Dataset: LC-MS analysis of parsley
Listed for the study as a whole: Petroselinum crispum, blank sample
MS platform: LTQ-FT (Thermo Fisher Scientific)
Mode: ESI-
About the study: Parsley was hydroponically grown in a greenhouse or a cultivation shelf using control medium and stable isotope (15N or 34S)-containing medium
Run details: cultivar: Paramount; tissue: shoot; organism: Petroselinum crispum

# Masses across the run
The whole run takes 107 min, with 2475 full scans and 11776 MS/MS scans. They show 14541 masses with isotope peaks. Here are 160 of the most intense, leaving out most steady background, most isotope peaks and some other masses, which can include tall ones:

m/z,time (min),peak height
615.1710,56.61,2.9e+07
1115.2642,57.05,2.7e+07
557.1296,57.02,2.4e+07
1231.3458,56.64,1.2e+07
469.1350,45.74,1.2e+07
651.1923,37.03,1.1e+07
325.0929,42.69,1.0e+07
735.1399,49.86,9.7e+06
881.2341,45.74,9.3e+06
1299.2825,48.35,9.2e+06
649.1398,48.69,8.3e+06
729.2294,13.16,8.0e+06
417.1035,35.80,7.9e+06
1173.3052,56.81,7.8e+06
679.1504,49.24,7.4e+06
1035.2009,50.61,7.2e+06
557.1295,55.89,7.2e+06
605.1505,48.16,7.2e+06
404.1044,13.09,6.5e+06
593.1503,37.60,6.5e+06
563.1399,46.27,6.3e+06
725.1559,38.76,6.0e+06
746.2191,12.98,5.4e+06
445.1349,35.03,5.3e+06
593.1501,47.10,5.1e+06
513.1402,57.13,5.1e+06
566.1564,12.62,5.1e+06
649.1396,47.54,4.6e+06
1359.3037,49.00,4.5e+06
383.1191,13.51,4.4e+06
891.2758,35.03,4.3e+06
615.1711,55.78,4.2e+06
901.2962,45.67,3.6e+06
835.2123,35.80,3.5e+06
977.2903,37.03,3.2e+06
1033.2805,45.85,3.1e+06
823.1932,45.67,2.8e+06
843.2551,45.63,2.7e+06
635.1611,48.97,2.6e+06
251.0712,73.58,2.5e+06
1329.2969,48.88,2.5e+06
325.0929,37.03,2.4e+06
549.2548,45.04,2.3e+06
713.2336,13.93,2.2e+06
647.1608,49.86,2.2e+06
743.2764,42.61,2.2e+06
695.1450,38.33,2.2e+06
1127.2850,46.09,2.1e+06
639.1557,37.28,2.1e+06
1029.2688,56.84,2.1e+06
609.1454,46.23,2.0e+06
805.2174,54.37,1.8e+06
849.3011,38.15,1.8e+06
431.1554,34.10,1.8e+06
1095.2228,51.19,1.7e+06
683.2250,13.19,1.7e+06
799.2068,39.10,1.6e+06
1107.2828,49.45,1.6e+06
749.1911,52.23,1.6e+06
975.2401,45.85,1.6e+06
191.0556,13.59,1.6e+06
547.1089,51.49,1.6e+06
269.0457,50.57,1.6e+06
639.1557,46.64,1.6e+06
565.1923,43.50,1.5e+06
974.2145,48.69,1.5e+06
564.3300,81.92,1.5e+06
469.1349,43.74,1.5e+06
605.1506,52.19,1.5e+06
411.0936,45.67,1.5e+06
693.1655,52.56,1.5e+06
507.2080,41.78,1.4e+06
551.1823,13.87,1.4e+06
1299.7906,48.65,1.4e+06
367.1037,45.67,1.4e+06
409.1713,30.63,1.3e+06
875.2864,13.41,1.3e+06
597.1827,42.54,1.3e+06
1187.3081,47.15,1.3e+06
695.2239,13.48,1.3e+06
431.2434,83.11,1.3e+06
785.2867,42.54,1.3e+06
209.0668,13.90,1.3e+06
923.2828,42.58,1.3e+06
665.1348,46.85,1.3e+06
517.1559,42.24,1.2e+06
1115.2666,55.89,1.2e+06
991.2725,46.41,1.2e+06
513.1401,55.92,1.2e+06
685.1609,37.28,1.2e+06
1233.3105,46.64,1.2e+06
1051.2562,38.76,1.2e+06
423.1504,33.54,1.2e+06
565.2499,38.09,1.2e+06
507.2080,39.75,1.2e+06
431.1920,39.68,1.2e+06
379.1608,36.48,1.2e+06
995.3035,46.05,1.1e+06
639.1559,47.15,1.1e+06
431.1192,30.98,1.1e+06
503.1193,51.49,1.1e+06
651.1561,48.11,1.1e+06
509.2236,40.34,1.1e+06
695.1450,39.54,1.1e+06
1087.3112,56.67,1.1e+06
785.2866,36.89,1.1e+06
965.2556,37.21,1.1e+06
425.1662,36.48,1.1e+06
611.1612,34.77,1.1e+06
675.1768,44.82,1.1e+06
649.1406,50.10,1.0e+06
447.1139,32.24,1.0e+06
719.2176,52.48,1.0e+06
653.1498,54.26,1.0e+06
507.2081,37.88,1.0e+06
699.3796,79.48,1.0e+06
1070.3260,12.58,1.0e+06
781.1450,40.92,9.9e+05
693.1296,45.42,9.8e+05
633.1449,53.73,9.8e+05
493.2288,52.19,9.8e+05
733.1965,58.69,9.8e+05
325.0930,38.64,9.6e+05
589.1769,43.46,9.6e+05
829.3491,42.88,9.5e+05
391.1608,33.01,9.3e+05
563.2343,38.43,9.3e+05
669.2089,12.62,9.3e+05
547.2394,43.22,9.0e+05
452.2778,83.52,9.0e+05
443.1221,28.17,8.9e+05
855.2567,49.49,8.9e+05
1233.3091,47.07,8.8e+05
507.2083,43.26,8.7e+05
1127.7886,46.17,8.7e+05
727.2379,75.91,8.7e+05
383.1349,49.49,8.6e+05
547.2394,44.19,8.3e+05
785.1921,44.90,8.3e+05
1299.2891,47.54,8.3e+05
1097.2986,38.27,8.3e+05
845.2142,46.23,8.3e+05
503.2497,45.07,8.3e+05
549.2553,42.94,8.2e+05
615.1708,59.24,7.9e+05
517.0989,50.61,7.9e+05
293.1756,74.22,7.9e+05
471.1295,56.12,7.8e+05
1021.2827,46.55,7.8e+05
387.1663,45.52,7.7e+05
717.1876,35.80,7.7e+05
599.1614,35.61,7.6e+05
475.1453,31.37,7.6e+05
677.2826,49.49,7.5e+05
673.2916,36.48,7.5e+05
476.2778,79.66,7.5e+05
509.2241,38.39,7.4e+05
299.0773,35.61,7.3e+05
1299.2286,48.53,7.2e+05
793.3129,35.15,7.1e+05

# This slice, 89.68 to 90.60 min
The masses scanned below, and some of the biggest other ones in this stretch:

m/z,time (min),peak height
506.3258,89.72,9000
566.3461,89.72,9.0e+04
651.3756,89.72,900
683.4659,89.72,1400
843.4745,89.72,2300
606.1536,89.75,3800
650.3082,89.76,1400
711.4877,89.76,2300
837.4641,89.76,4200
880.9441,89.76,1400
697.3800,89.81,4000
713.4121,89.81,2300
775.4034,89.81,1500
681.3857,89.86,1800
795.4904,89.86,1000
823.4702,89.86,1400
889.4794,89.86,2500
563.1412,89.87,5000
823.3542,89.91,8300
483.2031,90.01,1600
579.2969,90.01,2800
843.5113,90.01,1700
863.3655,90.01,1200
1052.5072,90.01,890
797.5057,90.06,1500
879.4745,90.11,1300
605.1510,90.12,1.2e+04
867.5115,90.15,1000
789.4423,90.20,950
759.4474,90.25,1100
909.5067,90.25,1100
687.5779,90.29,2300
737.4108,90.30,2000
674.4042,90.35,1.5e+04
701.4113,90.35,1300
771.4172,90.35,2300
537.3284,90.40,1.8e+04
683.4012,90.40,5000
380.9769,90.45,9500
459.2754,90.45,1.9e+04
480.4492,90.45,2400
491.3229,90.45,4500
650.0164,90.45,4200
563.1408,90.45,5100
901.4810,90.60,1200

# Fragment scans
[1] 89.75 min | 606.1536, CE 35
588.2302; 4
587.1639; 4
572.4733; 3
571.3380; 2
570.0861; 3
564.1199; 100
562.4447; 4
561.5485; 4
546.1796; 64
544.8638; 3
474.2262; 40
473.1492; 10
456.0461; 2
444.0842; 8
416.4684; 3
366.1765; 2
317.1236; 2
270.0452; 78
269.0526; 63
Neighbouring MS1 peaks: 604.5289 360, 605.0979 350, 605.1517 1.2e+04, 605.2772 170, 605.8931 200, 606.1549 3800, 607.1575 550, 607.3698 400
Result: Ion formula probably C28H29O15-. The selected precursor is its M+1 isotope peak.

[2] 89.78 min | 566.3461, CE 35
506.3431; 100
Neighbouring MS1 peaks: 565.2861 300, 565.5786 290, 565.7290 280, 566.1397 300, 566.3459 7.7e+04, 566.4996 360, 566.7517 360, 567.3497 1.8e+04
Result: Ion formula probably C27H53NO9P-. This scan alone may not settle the call.

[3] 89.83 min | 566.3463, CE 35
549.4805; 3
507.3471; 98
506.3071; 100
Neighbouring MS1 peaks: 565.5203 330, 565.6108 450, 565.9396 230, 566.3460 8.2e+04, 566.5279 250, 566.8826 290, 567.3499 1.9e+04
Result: Ion formula probably C27H53NO9P-. This scan alone may not settle the call. Some main peaks are unassigned, so the spectrum may be mixed.

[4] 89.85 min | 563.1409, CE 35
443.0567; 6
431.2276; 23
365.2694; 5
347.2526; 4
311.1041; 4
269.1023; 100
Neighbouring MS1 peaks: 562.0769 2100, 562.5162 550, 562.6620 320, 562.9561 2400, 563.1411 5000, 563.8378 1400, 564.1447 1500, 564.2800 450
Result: Ion C26H27O14-, likely [M-H]- of C26H28O14; structure open. This scan alone may not settle the call. The spectrum may be mixed.
Chance of each structure for C26H28O14 [M-H]-: Apiin, O=c1cc(-c2ccc(O)cc2)oc2cc(OC3OC(CO)C(O)C(O)C3OC3OCC(O)(CO)C3O)cc(O)c12 (16%); none of these (84%)
Peak assignments: 269.1023: C13H17O6-

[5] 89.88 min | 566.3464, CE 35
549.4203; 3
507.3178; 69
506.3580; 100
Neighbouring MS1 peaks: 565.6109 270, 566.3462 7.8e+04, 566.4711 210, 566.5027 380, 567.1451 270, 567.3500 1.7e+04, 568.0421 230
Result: Ion formula probably C27H53NO9P-. This scan alone may not settle the call.

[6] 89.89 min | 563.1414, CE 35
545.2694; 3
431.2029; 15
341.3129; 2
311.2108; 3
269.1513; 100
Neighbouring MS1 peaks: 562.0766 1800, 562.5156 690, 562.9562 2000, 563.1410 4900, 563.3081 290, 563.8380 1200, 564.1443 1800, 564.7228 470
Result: The ion is C26H27O14-. This scan alone may not settle the call. Some main peaks are unassigned, so the spectrum may be mixed.

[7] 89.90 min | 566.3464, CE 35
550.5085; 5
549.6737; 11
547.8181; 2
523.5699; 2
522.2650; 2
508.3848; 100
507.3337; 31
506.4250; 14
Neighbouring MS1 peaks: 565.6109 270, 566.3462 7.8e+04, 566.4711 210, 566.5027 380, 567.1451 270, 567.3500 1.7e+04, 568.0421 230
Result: Ion formula probably C27H53NO9P-. Some main peaks are unassigned, so the spectrum may be mixed.

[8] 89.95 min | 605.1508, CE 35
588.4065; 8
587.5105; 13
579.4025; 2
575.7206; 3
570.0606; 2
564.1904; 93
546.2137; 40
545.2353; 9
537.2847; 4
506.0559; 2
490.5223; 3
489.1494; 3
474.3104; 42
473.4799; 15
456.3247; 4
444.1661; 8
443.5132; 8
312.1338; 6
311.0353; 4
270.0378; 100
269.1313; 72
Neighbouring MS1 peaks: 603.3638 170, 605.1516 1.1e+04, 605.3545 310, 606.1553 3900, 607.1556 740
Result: Ion formula probably C28H29O15-. This scan alone may not settle the call. Some main peaks are unassigned, so the spectrum may be mixed.

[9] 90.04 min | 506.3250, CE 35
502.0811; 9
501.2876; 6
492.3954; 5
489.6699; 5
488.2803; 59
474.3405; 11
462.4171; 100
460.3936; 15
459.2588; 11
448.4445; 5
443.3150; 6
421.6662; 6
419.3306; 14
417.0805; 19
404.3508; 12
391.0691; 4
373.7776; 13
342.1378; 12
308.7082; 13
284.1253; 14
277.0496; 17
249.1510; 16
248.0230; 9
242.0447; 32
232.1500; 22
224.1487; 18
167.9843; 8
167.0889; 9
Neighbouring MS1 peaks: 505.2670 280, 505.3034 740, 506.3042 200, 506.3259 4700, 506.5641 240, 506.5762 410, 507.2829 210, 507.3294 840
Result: Ion formula probably C25H49NO7P-. This ion alone may not settle the call. Some main peaks are unassigned, so the spectrum may be mixed.

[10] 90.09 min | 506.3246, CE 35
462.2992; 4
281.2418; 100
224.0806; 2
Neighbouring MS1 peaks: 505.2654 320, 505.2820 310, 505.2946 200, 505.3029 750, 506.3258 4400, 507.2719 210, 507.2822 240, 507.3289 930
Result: Ion formula probably C25H49NO7P-. This ion alone may not settle the call.

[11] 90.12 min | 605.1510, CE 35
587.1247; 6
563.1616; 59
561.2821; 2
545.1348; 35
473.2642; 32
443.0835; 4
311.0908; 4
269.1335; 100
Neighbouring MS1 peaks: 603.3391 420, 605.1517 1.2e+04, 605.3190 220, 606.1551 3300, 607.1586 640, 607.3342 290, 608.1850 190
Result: Ion formula probably C28H29O15-. This scan alone may not settle the call.

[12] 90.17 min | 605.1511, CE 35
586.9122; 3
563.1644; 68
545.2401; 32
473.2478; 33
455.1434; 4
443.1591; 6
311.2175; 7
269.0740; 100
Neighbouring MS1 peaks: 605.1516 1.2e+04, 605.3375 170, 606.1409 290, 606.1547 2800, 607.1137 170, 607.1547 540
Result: Ion formula probably C28H29O15-. This scan alone may not settle the call. Some main peaks are unassigned, so the spectrum may be mixed.

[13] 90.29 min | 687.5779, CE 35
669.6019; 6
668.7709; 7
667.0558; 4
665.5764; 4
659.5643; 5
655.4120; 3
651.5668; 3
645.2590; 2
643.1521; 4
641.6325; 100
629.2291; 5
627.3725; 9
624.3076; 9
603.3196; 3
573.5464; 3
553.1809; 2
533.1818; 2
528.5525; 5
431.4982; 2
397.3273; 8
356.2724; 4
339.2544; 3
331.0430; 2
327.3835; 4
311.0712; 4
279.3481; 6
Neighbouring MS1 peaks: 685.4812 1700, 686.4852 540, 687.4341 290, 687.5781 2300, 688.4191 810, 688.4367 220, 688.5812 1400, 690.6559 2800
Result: Ion formula probably C40H79O8-. Some main peaks are unassigned, so the spectrum may be mixed.

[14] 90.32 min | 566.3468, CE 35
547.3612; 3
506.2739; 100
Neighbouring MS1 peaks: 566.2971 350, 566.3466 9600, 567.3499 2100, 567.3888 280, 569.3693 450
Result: Ion formula probably C27H53NO9P-. This scan alone may not settle the call. Some main peaks are unassigned, so the spectrum may be mixed.

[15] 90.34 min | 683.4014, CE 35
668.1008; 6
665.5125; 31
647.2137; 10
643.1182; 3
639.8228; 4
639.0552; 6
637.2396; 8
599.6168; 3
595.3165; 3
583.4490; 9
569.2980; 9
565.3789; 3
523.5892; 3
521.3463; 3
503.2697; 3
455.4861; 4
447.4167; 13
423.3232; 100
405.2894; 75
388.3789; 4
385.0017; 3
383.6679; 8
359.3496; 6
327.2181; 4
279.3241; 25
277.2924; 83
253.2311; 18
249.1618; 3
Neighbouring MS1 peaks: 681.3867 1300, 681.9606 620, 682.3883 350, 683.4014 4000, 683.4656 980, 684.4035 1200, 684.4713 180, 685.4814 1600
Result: Ion formula probably C36H59O12-. This scan alone may not settle the call.

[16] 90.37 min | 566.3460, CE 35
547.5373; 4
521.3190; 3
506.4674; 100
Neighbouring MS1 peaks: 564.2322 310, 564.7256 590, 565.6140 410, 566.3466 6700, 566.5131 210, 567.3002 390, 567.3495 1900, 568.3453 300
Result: Ion formula probably C27H53NO9P-. This scan alone may not settle the call. Some main peaks are unassigned, so the spectrum may be mixed.

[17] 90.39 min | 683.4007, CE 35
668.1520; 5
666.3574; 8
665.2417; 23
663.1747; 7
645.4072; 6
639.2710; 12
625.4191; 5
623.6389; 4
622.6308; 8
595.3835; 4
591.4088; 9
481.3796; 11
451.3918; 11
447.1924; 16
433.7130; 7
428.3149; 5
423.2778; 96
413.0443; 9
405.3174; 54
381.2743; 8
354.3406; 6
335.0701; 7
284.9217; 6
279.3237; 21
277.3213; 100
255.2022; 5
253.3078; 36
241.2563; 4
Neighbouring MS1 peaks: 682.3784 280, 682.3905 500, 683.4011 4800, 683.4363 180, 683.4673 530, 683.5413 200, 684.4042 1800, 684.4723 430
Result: Ion formula probably C36H59O12-. Some main peaks are unassigned, so the spectrum may be mixed.

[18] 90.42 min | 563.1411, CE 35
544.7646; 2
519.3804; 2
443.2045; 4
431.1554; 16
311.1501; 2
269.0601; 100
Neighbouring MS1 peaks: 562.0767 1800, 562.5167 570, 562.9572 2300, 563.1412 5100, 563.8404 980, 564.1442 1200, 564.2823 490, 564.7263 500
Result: The ion is C26H27O14-. This scan alone may not settle the call. The spectrum may be mixed.

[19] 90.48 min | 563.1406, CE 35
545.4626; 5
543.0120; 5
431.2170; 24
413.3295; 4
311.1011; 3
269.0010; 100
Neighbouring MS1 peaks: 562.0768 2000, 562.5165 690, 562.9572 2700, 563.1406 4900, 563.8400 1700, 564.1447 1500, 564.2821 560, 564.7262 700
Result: Ion formula probably C26H27O14-. The spectrum may be mixed.

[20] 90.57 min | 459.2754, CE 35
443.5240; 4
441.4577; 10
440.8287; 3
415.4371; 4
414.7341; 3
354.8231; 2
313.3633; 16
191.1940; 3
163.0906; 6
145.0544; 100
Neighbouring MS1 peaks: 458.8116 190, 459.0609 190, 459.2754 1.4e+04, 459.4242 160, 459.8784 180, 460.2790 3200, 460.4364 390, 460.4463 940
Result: Ion formula probably C27H39O6-. Some main peaks are unassigned, so the spectrum may be mixed.

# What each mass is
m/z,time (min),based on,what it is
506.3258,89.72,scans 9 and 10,tentatively C25H49NO7P- (the spectrum may be mixed)
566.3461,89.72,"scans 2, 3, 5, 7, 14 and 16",tentatively C27H53NO9P-
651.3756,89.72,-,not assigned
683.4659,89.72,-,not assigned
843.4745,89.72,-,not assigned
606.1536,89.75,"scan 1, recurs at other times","perhaps an isotope peak of C28H29O15- (perhaps background, or a peak's tail)"
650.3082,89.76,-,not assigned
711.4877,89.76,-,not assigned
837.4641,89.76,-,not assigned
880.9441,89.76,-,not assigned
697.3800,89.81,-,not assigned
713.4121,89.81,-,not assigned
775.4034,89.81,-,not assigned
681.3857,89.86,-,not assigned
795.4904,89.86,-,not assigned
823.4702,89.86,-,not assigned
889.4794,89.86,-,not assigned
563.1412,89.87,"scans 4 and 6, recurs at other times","probably C26H28O14 [M-H]- (the spectrum may be mixed) (perhaps background, or a peak's tail)"
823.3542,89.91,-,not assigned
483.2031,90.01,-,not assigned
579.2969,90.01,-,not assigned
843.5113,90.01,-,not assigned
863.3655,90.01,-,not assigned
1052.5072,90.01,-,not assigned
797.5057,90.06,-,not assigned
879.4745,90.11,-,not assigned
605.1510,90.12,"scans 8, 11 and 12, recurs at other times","tentatively C28H29O15- (the spectrum may be mixed) (perhaps background, or a peak's tail)"
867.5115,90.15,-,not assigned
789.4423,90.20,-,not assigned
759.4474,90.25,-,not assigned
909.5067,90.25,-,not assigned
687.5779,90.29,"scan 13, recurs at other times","tentatively C40H79O8- (the spectrum may be mixed) (perhaps background, or a peak's tail)"
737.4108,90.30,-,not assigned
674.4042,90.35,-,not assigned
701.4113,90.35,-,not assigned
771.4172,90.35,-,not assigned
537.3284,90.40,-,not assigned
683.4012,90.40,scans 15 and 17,tentatively C36H59O12-
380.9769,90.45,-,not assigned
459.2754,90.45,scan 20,tentatively C27H39O6- (the spectrum may be mixed)
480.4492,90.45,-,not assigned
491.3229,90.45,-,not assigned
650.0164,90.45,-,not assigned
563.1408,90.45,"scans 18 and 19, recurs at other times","probably C26H27O14- (the spectrum may be mixed) (perhaps background, or a peak's tail)"
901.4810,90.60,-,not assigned